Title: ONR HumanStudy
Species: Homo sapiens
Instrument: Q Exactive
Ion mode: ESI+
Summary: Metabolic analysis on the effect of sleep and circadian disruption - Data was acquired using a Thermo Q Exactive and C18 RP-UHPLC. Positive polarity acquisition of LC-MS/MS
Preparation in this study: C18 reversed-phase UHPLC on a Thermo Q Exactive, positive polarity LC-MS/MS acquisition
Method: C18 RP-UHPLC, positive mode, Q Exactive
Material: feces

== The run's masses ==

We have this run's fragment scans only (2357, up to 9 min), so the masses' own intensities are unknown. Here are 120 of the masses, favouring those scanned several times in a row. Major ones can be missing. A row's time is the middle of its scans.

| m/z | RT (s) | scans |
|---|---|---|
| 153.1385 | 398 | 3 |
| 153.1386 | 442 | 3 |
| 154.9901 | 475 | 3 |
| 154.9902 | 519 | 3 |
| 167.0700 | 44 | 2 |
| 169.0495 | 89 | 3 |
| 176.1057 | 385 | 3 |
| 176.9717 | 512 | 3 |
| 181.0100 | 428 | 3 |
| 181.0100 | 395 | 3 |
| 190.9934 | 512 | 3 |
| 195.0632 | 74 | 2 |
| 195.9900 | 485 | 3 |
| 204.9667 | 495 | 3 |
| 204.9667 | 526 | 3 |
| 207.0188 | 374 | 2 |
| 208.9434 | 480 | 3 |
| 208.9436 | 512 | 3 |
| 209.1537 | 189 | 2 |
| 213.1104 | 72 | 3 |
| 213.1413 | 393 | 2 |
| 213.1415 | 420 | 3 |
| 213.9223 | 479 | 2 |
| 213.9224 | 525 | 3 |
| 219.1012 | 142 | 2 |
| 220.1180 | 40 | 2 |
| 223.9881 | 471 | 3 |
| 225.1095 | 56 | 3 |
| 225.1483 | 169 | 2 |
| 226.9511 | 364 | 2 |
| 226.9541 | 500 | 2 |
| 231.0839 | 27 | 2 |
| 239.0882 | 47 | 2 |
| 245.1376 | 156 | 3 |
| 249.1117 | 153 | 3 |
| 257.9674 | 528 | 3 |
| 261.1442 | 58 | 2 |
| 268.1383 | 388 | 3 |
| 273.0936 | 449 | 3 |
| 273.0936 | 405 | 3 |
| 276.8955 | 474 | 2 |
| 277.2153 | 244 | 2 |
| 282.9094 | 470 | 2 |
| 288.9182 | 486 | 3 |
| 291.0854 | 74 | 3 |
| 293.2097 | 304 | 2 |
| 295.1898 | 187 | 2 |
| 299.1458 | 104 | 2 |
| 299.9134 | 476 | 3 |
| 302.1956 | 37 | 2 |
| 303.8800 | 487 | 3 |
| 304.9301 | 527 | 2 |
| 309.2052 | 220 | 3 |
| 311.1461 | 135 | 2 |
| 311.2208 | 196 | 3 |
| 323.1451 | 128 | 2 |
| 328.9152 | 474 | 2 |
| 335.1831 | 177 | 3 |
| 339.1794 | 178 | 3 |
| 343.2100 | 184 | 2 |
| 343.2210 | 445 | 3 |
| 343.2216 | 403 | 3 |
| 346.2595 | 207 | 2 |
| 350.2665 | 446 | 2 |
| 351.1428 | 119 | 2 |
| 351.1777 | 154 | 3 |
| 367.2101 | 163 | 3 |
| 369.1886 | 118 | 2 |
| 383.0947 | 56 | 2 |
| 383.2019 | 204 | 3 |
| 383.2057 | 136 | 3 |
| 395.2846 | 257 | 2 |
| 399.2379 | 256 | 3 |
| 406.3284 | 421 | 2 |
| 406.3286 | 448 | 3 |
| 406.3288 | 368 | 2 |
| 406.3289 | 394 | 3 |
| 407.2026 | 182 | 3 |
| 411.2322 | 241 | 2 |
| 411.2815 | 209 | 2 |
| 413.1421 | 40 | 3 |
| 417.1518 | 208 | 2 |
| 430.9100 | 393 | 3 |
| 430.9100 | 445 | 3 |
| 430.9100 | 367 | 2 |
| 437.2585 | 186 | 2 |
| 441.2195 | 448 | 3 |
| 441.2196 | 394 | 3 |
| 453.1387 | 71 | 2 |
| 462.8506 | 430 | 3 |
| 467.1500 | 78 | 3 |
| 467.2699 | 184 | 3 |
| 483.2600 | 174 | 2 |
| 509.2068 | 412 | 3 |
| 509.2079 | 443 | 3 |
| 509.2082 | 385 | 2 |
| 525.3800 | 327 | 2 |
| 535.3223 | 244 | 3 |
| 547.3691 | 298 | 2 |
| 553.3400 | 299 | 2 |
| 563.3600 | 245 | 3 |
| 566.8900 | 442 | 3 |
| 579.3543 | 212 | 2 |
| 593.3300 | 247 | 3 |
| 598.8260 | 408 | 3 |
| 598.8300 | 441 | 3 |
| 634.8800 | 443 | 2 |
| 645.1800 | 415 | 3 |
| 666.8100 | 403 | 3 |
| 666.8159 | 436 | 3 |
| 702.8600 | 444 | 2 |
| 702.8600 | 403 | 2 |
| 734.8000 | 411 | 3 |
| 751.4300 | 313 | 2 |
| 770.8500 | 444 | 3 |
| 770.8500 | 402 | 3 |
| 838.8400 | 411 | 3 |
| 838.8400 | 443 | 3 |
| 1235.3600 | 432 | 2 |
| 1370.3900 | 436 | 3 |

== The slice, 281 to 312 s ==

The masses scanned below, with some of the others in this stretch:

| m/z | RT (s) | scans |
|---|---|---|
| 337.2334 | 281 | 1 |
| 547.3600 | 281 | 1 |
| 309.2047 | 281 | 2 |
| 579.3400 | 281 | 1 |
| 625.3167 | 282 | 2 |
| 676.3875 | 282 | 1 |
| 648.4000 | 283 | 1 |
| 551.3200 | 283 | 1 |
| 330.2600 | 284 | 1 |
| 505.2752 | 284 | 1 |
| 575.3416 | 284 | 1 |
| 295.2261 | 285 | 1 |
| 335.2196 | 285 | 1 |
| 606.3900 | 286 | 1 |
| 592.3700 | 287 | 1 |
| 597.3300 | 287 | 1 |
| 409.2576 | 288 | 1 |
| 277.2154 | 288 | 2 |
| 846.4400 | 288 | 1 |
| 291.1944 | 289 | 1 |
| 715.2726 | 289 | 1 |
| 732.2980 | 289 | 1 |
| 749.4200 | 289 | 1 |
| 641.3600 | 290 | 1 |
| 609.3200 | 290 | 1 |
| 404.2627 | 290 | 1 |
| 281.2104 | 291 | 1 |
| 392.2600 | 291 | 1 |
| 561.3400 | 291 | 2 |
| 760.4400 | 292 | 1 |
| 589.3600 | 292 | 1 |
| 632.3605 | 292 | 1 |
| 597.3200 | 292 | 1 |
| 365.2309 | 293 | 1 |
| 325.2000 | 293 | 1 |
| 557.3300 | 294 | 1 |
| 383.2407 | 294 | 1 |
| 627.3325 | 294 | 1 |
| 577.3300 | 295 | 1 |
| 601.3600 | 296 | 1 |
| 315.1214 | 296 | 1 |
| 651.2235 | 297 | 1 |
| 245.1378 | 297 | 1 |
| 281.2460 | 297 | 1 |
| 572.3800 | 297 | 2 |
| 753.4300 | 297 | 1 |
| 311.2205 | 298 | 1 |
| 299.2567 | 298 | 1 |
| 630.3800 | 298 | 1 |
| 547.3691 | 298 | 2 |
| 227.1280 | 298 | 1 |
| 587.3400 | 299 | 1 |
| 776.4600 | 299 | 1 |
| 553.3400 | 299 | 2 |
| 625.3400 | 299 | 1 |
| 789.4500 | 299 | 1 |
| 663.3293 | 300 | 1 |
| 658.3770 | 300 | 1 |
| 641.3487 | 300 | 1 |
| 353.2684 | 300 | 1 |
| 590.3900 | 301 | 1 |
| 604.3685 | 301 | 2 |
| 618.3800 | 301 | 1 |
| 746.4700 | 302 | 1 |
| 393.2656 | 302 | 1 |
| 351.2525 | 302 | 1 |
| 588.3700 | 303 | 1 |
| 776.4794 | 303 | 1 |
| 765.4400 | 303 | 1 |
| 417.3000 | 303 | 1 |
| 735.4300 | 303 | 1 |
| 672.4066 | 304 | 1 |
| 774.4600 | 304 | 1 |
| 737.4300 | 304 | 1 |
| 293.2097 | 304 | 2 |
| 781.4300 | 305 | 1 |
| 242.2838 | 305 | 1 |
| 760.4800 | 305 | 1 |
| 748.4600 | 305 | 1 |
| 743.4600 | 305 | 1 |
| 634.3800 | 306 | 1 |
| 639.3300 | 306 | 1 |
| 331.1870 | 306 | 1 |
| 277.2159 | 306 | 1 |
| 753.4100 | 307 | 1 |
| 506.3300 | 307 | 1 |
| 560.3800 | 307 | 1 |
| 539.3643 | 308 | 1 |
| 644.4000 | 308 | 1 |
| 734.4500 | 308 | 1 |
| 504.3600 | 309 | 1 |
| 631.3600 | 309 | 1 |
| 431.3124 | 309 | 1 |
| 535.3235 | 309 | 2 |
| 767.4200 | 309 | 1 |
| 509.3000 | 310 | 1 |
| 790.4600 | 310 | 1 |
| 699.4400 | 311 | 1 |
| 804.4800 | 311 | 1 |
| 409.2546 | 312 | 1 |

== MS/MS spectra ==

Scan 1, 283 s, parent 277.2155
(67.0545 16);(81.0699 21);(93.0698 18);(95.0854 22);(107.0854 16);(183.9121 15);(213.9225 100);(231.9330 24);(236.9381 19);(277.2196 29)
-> Composition C18H29O2+; not identified further. Much of the strong signal is not assigned to this ion.

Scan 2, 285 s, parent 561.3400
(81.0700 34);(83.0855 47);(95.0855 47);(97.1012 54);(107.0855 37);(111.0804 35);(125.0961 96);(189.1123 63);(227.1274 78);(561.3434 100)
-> Tentative composition C30H50NaO8+. This ion alone may not settle the call. Confidence 0.69.
Assigned peaks: 81.0700 C6H9+ | 83.0855 C6H11+ | 95.0855 C7H11+ | 97.1012 C7H13+ | 107.0855 C8H11+ | 111.0804 C7H11O+ | 189.1123 C9H17O4+ | 227.1274 C12H19O4+ | 561.3434 C30H50NaO8+ precursor

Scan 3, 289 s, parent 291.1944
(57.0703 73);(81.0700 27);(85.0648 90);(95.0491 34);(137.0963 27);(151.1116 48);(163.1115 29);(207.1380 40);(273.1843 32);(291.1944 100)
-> Composition C18H27O3+; not identified further. Confidence 0.99.
Assigned peaks: 57.0703 C4H9+ | 81.0700 C6H9+ | 85.0648 C5H9O+ | 95.0491 C6H7O+ | 137.0963 C9H13O+ | 151.1116 C10H15O+ | 163.1115 C11H15O+ | 207.1380 C13H19O2+ (loss of C5H8O) | 273.1843 C18H25O2+ (loss of H2O) | 291.1944 C18H27O3+ precursor

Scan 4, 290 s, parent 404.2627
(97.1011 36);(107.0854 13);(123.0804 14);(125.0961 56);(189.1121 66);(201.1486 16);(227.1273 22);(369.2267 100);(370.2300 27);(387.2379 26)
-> C20H38NO7+; most likely C20H34O7 as [M+NH4]+. No structure assigned. Confidence 0.96.
Assigned peaks: 97.1011 C7H13+ | 107.0854 C8H11+ | 189.1121 C9H17O4+ | 201.1486 C11H21O3+ | 227.1273 C12H19O4+ | 369.2267 C20H33O6+ (loss of H2O + NH3) | 387.2379 C20H35O7+ (loss of NH3)

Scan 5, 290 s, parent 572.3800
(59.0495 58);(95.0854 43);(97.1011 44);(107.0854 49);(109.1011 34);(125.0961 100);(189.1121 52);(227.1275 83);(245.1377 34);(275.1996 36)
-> Low-mass fragments fit 109.1011 C8H13+, 107.0854 C8H11+, 97.1011 C7H13+, 95.0854 C7H11+, 59.0495 C3H7O+. Tentative formulas, best first: C30H54NO9+, score 0.24. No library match.

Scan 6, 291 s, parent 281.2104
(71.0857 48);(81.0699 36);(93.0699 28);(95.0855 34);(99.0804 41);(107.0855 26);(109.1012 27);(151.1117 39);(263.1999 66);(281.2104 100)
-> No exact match. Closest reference: FA 18:3;O2 ([M+H-H2O]+ 293.2111), shifted by -12.0000 (-C). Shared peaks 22, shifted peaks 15. Ion formula C17H29O3+. The link is tentative.
Assigned peaks: 71.0857 C5H11+ | 81.0699 C6H9+ | 93.0699 C7H9+ | 95.0855 C7H11+ | 99.0804 C6H11O+ | 107.0855 C8H11+ | 109.1012 C8H13+ | 151.1117 C10H15O+ | 263.1999 C17H27O2+ (loss of H2O) | 281.2104 C17H29O3+ precursor

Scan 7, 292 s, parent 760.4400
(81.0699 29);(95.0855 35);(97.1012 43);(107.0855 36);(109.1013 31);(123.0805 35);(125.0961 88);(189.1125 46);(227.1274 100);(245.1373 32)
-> Low-mass fragments fit 109.1013 C8H13+, 107.0855 C8H11+, 97.1012 C7H13+, 95.0855 C7H11+, 81.0699 C6H9+. No formula scored well. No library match.

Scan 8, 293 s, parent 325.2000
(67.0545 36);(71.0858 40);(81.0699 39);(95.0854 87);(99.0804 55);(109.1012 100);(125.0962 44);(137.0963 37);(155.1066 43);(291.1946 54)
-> Tentative composition C18H29O5+. Confidence 0.85.
Assigned peaks: 67.0545 C5H7+ | 71.0858 C5H11+ | 81.0699 C6H9+ | 95.0854 C7H11+ | 99.0804 C6H11O+ | 109.1012 C8H13+ | 137.0963 C9H13O+ | 155.1066 C9H15O2+

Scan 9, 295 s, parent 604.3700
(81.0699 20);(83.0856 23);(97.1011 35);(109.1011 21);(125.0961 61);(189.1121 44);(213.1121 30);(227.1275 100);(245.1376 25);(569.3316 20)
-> C30H54NO11+; most likely C30H50O11 as [M+NH4]+. No structure assigned. Confidence 0.98. Likely class: Glycerolipids.
Assigned peaks: 81.0699 C6H9+ | 83.0856 C6H11+ | 97.1011 C7H13+ | 109.1011 C8H13+ | 189.1121 C9H17O4+ | 213.1121 C11H17O4+ | 227.1275 C12H19O4+ | 245.1376 C12H21O5+ | 569.3316 C30H49O10+ (loss of H2O + NH3)

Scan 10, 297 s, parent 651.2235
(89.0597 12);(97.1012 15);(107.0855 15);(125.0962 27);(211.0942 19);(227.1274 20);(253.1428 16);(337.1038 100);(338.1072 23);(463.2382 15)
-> Composition C36H36NaO10+; not identified further. A better scan would help confirm this. Confidence 0.93.
Assigned peaks: 97.1012 C7H13+ | 107.0855 C8H11+ | 211.0942 C9H16NaO4+ | 227.1274 C12H19O4+

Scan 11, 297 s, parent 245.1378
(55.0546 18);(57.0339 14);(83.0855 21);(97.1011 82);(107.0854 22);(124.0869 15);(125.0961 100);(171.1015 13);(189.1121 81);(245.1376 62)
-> Composition C12H21O5+; not identified further. Confidence 1.00.
Assigned peaks: 55.0546 C4H7+ | 57.0339 C3H5O+ | 83.0855 C6H11+ | 97.1011 C7H13+ | 107.0854 C8H11+ | 171.1015 C9H15O3+ (loss of C3H6O2) | 189.1121 C9H17O4+ (loss of C3H4O) | 245.1376 C12H21O5+ precursor

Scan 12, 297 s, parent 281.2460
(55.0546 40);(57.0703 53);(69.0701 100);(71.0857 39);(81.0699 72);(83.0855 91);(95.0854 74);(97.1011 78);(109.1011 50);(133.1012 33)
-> Composition C18H33O2+; not identified further. Confidence 1.00. Likely class: Fatty Acyls.
Assigned peaks: 55.0546 C4H7+ | 57.0703 C4H9+ | 69.0701 C5H9+ | 71.0857 C5H11+ | 81.0699 C6H9+ | 83.0855 C6H11+ | 95.0854 C7H11+ | 97.1011 C7H13+ | 109.1011 C8H13+ | 133.1012 C10H13+

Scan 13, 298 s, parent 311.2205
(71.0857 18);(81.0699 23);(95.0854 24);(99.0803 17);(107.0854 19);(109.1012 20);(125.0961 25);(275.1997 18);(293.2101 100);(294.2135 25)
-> Composition C18H31O4+; not identified further. Confidence 1.00.
Assigned peaks: 71.0857 C5H11+ | 81.0699 C6H9+ | 95.0854 C7H11+ | 99.0803 C6H11O+ | 107.0854 C8H11+ | 109.1012 C8H13+ | 275.1997 C18H27O2+ (loss of 2 H2O) | 293.2101 C18H29O3+ (loss of H2O)

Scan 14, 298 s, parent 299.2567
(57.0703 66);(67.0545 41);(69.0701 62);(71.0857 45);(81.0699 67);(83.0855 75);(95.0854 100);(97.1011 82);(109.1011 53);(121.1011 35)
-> Composition C18H35O3+; not identified further. Confidence 1.00. Likely class: Fatty Acyls.
Assigned peaks: 57.0703 C4H9+ | 67.0545 C5H7+ | 69.0701 C5H9+ | 71.0857 C5H11+ | 81.0699 C6H9+ | 83.0855 C6H11+ | 95.0854 C7H11+ | 97.1011 C7H13+ | 109.1011 C8H13+

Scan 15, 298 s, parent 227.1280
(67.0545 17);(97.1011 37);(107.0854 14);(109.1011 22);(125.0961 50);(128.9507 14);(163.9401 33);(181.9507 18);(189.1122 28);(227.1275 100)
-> Composition C12H19O4+; not identified further. May be an in-source fragment. Confidence 0.97.
Assigned peaks: 67.0545 C5H7+ | 97.1011 C7H13+ | 107.0854 C8H11+ | 109.1011 C8H13+ | 189.1122 C9H17O4+ (loss of C3H2) | 227.1275 C12H19O4+ precursor

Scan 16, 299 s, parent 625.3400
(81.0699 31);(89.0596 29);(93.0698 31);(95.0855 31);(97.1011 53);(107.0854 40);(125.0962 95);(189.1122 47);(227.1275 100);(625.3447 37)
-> Low-mass fragments fit 107.0854 C8H11+, 97.1011 C7H13+, 95.0855 C7H11+, 93.0698 C7H9+, 89.0596 C4H9O2+, 81.0699 C6H9+. No formula scored well. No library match.

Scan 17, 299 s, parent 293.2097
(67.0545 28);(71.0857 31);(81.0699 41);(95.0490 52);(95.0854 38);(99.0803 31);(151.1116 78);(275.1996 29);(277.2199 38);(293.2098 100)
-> Composition C18H29O3+; not identified further. Confidence 1.00.
Assigned peaks: 67.0545 C5H7+ | 71.0857 C5H11+ | 81.0699 C6H9+ | 95.0490 C6H7O+ | 95.0854 C7H11+ | 99.0803 C6H11O+ | 151.1116 C10H15O+ | 275.1996 C18H27O2+ (loss of H2O) | 293.2098 C18H29O3+ precursor

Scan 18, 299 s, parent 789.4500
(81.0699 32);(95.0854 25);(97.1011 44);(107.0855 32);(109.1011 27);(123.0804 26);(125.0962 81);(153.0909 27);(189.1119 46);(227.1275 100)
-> Low-mass fragments fit 109.1011 C8H13+, 107.0855 C8H11+, 97.1011 C7H13+, 95.0854 C7H11+, 81.0699 C6H9+. No formula scored well. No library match.

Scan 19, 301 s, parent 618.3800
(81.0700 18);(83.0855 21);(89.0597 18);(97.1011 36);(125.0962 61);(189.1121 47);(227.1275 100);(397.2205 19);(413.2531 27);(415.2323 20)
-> Tentative composition C31H56NO11+.
Assigned peaks: 81.0700 C6H9+ | 83.0855 C6H11+ | 89.0597 C4H9O2+ | 97.1011 C7H13+ | 189.1121 C9H17O4+ | 227.1275 C12H19O4+ | 397.2205 C21H33O7+ | 413.2531 C22H37O7+ | 415.2323 C21H35O8+

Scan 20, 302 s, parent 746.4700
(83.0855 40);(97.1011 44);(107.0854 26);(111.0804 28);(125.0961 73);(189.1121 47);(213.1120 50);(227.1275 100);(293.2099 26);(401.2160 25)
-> Low-mass fragments fit 107.0854 C8H11+, 97.1011 C7H13+, 83.0855 C6H11+. Tentative formulas, best first: C38H68NO13+, score 0.12. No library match.

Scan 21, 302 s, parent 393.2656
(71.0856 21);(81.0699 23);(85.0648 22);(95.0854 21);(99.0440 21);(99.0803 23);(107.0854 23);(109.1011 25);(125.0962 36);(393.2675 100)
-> Low-mass fragments fit 109.1011 C8H13+, 107.0854 C8H11+, 95.0854 C7H11+, 81.0699 C6H9+, 71.0856 C5H11+. Tentative formulas, best first: C24H33N4O+, score 0.17; C23H37O5+, score 0.16; C20H41O5S+, score 0.09. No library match. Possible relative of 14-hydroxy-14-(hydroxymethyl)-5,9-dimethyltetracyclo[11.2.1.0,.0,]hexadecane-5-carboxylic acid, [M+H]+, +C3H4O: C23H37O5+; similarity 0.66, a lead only.

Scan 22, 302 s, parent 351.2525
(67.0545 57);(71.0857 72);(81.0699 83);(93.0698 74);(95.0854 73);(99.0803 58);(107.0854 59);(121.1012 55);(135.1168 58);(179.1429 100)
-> Composition C21H35O4+; not identified further. Confidence 1.00.
Assigned peaks: 67.0545 C5H7+ | 71.0857 C5H11+ | 81.0699 C6H9+ | 93.0698 C7H9+ | 95.0854 C7H11+ | 99.0803 C6H11O+ | 107.0854 C8H11+ | 135.1168 C10H15+ | 179.1429 C12H19O+

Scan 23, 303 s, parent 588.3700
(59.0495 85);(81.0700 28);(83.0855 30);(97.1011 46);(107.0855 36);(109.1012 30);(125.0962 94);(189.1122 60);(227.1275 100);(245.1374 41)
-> C30H54NO10+; most likely C30H50O10 as [M+NH4]+. No structure assigned. A better scan would help confirm this. Confidence 0.80.
Assigned peaks: 59.0495 C3H7O+ | 81.0700 C6H9+ | 83.0855 C6H11+ | 97.1011 C7H13+ | 107.0855 C8H11+ | 109.1012 C8H13+ | 189.1122 C9H17O4+ | 227.1275 C12H19O4+ | 245.1374 C12H21O5+

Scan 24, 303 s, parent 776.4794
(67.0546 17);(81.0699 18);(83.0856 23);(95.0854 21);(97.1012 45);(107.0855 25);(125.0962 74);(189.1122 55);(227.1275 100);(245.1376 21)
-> C39H70NO14+; most likely C39H66O14 as [M+NH4]+. No structure assigned. Confidence 0.77.
Assigned peaks: 67.0546 C5H7+ | 81.0699 C6H9+ | 83.0856 C6H11+ | 95.0854 C7H11+ | 97.1012 C7H13+ | 107.0855 C8H11+ | 189.1122 C9H17O4+ | 227.1275 C12H19O4+ | 245.1376 C12H21O5+

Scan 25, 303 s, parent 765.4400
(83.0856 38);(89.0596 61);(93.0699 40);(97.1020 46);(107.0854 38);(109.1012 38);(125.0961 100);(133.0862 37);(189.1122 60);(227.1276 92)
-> Tentative composition C39H66NaO13+. A better scan would help confirm this. Confidence 0.70.
Assigned peaks: 83.0856 C6H11+ | 89.0596 C4H9O2+ | 93.0699 C7H9+ | 97.1020 C7H13+ | 107.0854 C8H11+ | 109.1012 C8H13+ | 133.0862 C6H13O3+ | 189.1122 C9H17O4+ | 227.1276 C12H19O4+

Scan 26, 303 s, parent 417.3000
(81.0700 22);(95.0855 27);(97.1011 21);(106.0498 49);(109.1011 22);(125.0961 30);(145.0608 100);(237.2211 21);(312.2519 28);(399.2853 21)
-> Tentative composition C26H41O4+. This ion alone may not settle the call. Confidence 0.68.
Assigned peaks: 81.0700 C6H9+ | 95.0855 C7H11+ | 97.1011 C7H13+ | 109.1011 C8H13+ | 237.2211 C16H29O+

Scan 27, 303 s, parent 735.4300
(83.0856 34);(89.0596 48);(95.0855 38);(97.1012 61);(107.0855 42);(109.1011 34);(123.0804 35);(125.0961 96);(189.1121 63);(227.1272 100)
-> Low-mass fragments fit 109.1011 C8H13+, 107.0855 C8H11+, 97.1012 C7H13+, 95.0855 C7H11+, 89.0596 C4H9O2+, 83.0856 C6H11+. Tentative formulas, best first: C40H63O12+, score 0.17. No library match.

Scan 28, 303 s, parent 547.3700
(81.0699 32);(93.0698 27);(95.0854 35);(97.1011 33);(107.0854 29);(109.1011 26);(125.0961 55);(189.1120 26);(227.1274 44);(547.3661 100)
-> Low-mass fragments fit 109.1011 C8H13+, 107.0854 C8H11+, 97.1011 C7H13+, 95.0854 C7H11+, 93.0698 C7H9+, 81.0699 C6H9+. No formula scored well. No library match.

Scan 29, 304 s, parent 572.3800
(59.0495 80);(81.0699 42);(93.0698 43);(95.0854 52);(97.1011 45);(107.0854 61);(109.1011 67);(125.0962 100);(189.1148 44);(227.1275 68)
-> Low-mass fragments fit 109.1011 C8H13+, 107.0854 C8H11+, 97.1011 C7H13+, 95.0854 C7H11+, 93.0698 C7H9+, 81.0699 C6H9+, 59.0495 C3H7O+. Tentative formulas, best first: C30H54NO9+, score 0.25. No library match.

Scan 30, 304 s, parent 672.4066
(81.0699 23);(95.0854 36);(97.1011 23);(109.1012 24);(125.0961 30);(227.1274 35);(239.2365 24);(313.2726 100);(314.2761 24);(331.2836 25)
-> Low-mass fragments fit 109.1012 C8H13+, 97.1011 C7H13+, 95.0854 C7H11+, 81.0699 C6H9+. No formula scored well. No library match.

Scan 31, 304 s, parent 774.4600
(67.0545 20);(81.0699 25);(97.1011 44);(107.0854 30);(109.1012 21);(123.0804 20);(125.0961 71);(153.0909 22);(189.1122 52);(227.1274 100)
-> Low-mass fragments fit 109.1012 C8H13+, 107.0854 C8H11+, 97.1011 C7H13+, 81.0699 C6H9+, 67.0545 C5H7+. No formula scored well. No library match.

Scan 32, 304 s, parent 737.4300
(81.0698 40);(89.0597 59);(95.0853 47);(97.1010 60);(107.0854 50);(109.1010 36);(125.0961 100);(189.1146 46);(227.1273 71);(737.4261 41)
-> Low-mass fragments fit 109.1010 C8H13+, 107.0854 C8H11+, 97.1010 C7H13+, 95.0853 C7H11+, 89.0597 C4H9O2+, 81.0698 C6H9+. No formula scored well. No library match.

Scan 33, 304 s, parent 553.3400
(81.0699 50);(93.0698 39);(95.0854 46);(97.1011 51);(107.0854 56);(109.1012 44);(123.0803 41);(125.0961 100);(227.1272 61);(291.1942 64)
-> Low-mass fragments fit 109.1012 C8H13+, 107.0854 C8H11+, 97.1011 C7H13+, 95.0854 C7H11+, 93.0698 C7H9+, 81.0699 C6H9+. Tentative formulas, best first: C30H49O9+, score 0.09. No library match.

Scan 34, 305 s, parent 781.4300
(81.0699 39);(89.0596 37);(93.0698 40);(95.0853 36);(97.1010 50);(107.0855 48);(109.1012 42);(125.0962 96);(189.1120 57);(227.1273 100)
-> Comes out with scan 24, and together they fit one molecule, C39H66O14, as [M+NH4]+ there and [M+Na]+ here. So this ion is probably C39H66NaO14+.
Assigned peaks: 81.0699 C6H9+ | 89.0596 C4H9O2+ | 93.0698 C7H9+ | 95.0853 C7H11+ | 97.1010 C7H13+ | 107.0855 C8H11+ | 109.1012 C8H13+ | 189.1120 C9H17O4+ | 227.1273 C12H19O4+

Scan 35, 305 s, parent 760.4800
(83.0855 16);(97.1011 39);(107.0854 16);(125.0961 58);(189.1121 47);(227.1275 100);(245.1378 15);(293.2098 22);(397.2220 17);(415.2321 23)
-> C39H70NO13+; most likely C39H66O13 as [M+NH4]+. No structure assigned. Confidence 0.86.
Assigned peaks: 83.0855 C6H11+ | 97.1011 C7H13+ | 107.0854 C8H11+ | 189.1121 C9H17O4+ | 227.1275 C12H19O4+ | 245.1378 C12H21O5+ | 293.2098 C18H29O3+ | 397.2220 C21H33O7+ | 415.2321 C21H35O8+

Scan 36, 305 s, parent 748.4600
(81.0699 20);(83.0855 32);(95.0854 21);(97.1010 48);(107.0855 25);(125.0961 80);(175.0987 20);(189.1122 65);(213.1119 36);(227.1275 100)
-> Low-mass fragments fit 107.0855 C8H11+, 97.1010 C7H13+, 95.0854 C7H11+, 83.0855 C6H11+, 81.0699 C6H9+. Tentative formulas, best first: C41H66NO11+, score 0.13. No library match.

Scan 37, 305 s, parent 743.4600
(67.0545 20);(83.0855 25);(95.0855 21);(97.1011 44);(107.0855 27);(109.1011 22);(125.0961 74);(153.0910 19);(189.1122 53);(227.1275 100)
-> Tentative composition C39H67O13+. This ion alone may not settle the call. Confidence 0.69.
Assigned peaks: 67.0545 C5H7+ | 83.0855 C6H11+ | 95.0855 C7H11+ | 97.1011 C7H13+ | 107.0855 C8H11+ | 109.1011 C8H13+ | 153.0910 C9H13O2+ | 189.1122 C9H17O4+ | 227.1275 C12H19O4+

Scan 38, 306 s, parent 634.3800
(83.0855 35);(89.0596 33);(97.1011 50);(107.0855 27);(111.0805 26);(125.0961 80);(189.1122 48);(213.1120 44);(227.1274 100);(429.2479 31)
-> Tentative composition C31H56NO12+. Confidence 0.88.
Assigned peaks: 83.0855 C6H11+ | 89.0596 C4H9O2+ | 97.1011 C7H13+ | 107.0855 C8H11+ | 111.0805 C7H11O+ | 189.1122 C9H17O4+ | 213.1120 C11H17O4+ | 227.1274 C12H19O4+ | 429.2479 C22H37O8+

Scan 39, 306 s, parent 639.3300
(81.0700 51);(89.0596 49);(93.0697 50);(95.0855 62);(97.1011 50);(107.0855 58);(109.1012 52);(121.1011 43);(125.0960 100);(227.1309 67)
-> Tentative composition C31H52NaO12+.
Assigned peaks: 81.0700 C6H9+ | 89.0596 C4H9O2+ | 93.0697 C7H9+ | 95.0855 C7H11+ | 97.1011 C7H13+ | 107.0855 C8H11+ | 109.1012 C8H13+

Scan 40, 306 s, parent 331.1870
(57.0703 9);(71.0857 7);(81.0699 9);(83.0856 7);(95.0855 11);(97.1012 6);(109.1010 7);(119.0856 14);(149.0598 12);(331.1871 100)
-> [M+Na]+ of C18H28O4; best candidate, uncertain: 2-(2-heptoxyethoxy)ethyl benzoate, CCCCCCCOCCOCCOC(=O)c1ccccc1. A better scan would help confirm this. Confidence 0.50.
Structure candidates for C18H28O4 [M+Na]+, most likely first: 2-(2-heptoxyethoxy)ethyl benzoate, CCCCCCCOCCOCCOC(=O)c1ccccc1, p=0.50 | none of these, p=0.50
Assigned peaks: 57.0703 C4H9+ | 71.0857 C5H11+ | 81.0699 C6H9+ | 83.0856 C6H11+ | 95.0855 C7H11+ | 97.1012 C7H13+ | 109.1010 C8H13+ | 119.0856 C9H11+ | 149.0598 C9H9O2+ | 331.1871 C18H28NaO4+ precursor

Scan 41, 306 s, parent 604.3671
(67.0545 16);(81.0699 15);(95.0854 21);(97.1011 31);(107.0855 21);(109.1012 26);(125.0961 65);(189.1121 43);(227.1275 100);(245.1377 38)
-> Tentative composition C30H54NO11+.
Assigned peaks: 67.0545 C5H7+ | 81.0699 C6H9+ | 95.0854 C7H11+ | 97.1011 C7H13+ | 107.0855 C8H11+ | 109.1012 C8H13+ | 189.1121 C9H17O4+ | 227.1275 C12H19O4+ | 245.1377 C12H21O5+

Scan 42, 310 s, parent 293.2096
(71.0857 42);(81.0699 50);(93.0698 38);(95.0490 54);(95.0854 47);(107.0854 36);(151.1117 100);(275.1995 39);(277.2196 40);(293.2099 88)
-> Composition C18H29O3+; not identified further. Confidence 1.00.
Assigned peaks: 71.0857 C5H11+ | 81.0699 C6H9+ | 93.0698 C7H9+ | 95.0490 C6H7O+ | 95.0854 C7H11+ | 107.0854 C8H11+ | 151.1117 C10H15O+ | 275.1995 C18H27O2+ (loss of H2O) | 293.2099 C18H29O3+ precursor

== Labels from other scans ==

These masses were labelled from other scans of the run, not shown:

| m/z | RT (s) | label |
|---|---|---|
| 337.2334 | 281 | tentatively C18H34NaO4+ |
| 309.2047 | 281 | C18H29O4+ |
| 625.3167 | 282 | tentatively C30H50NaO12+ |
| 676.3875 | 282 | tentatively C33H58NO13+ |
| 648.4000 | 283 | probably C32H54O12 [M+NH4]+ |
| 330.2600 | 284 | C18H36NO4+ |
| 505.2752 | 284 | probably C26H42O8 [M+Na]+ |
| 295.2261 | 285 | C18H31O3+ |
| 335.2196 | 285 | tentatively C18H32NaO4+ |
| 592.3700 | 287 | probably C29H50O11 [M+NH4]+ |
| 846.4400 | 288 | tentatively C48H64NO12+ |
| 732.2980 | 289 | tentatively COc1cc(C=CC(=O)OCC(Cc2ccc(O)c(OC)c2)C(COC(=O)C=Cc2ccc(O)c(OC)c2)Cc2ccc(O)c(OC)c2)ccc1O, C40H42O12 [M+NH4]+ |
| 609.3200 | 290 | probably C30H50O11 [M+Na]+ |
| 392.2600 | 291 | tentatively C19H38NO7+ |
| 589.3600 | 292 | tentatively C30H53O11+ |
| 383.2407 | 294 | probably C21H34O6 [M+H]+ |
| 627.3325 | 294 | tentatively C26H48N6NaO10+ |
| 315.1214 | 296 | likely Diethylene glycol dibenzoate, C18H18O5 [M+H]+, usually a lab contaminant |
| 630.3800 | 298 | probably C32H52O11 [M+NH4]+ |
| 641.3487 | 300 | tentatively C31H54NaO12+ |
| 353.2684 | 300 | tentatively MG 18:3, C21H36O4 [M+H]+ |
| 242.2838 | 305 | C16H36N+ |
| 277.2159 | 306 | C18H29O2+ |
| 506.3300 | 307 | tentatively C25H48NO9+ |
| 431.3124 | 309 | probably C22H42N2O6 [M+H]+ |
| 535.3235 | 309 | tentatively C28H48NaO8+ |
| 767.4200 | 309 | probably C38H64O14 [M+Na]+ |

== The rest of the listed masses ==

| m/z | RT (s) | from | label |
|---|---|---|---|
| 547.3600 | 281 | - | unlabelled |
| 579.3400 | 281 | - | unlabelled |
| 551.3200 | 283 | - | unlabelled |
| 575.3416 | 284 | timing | probably [M+H]+ of the molecule that gives 592.3700 (C29H50O11) |
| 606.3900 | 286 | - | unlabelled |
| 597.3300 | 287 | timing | probably [M+Na]+ of the molecule that gives 592.3700 (C29H50O11) |
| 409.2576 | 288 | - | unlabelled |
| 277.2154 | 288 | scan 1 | probably C18H29O2+ (the spectrum may be mixed) |
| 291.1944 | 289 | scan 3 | C18H27O3+ |
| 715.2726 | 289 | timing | probably [M+H]+ of the molecule that gives 732.2980 (C40H42O12) |
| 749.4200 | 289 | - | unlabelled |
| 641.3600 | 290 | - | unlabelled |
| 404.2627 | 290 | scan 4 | probably C20H34O7 [M+NH4]+ |
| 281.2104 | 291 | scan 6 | C17H29O3+ |
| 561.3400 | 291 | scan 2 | tentatively C30H50NaO8+ |
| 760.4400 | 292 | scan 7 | unlabelled |
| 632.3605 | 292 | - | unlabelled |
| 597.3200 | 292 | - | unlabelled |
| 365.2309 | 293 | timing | probably [M+H-H2O]+ of the molecule that gives 383.2407 (C21H34O6) |
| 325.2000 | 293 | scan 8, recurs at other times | tentatively C18H29O5+ (perhaps background, or a peak's tail) |
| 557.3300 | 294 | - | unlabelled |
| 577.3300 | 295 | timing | probably [M+H-2H2O]+ of the molecule that gives 630.3800 (C32H52O11) |
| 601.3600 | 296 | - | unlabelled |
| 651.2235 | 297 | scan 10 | probably C36H36NaO10+ |
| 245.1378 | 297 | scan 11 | C12H21O5+ |
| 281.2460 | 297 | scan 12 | C18H33O2+ |
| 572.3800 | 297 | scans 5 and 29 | unlabelled |
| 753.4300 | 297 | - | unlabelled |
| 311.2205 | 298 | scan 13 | C18H31O4+ |
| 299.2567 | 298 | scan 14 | C18H35O3+ |
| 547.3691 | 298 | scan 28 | unlabelled |
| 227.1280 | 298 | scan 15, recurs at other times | C12H19O4+ (perhaps background, or a peak's tail) |
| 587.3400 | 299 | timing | probably [M+H]+ of the molecule that gives 604.3685 (C30H50O11) |
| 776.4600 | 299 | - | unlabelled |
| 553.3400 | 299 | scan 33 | unlabelled |
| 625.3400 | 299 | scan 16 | unlabelled |
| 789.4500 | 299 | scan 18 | unlabelled |
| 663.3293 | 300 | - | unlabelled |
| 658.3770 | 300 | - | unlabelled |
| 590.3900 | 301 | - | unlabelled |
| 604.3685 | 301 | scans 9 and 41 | probably C30H50O11 [M+NH4]+ |
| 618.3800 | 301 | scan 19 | tentatively C31H56NO11+ |
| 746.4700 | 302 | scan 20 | unlabelled |
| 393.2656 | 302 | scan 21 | unlabelled |
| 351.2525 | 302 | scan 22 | C21H35O4+ |
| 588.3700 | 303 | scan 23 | probably C30H50O10 [M+NH4]+ |
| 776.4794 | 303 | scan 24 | probably C39H66O14 [M+NH4]+ |
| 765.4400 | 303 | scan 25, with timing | probably [M+Na]+ of the molecule that gives 760.4800 (C39H66O13) |
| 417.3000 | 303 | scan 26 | tentatively C26H41O4+ |
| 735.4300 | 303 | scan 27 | unlabelled |
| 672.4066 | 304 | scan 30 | unlabelled |
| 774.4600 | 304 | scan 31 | unlabelled |
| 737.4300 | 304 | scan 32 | unlabelled |
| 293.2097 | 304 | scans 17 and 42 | C18H29O3+ |
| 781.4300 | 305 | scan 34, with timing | probably [M+Na]+ of the molecule that gives 776.4794 (C39H66O14) |
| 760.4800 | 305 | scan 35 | probably C39H66O13 [M+NH4]+ |
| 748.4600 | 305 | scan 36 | unlabelled |
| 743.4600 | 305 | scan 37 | tentatively C39H67O13+ |
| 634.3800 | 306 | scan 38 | tentatively C31H56NO12+ |
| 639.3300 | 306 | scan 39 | tentatively C31H52NaO12+ |
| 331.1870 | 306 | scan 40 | tentatively 2-(2-heptoxyethoxy)ethyl benzoate, C18H28O4 [M+Na]+, usually a lab contaminant |
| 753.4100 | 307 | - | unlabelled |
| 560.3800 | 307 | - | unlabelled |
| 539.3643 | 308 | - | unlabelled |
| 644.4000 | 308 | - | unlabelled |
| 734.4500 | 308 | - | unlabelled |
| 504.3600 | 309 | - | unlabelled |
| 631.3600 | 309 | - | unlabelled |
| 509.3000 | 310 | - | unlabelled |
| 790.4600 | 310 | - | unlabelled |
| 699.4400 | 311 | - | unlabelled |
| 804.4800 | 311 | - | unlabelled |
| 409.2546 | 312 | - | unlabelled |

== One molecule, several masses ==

- At 287 s, 3 masses probably come from one molecule, C29H50O11: 592.3700 [M+NH4]+, 575.3416 [M+H]+ and 597.3300 [M+Na]+.
- At 289 s, 2 masses probably come from one molecule, tentatively COc1cc(C=CC(=O)OCC(Cc2ccc(O)c(OC)c2)C(COC(=O)C=Cc2ccc(O)c(OC)c2)Cc2ccc(O)c(OC)c2)ccc1O (C40H42O12): 732.2980 [M+NH4]+ and 715.2726 [M+H]+.
- At 294 s, 2 masses probably come from one molecule, C21H34O6: 383.2407 [M+H]+ and 365.2309 [M+H-H2O]+.
- At 298 s, 2 masses probably come from one molecule, C32H52O11: 630.3800 [M+NH4]+ and 577.3300 [M+H-2H2O]+.
- At 301 s, 2 masses probably come from one molecule, C30H50O11: 604.3685 [M+NH4]+ and 587.3400 [M+H]+.
- At 303 s, 2 masses probably come from one molecule, C39H66O14: 776.4794 [M+NH4]+ and 781.4300 [M+Na]+.
- At 305 s, 2 masses probably come from one molecule, C39H66O13: 760.4800 [M+NH4]+ and 765.4400 [M+Na]+.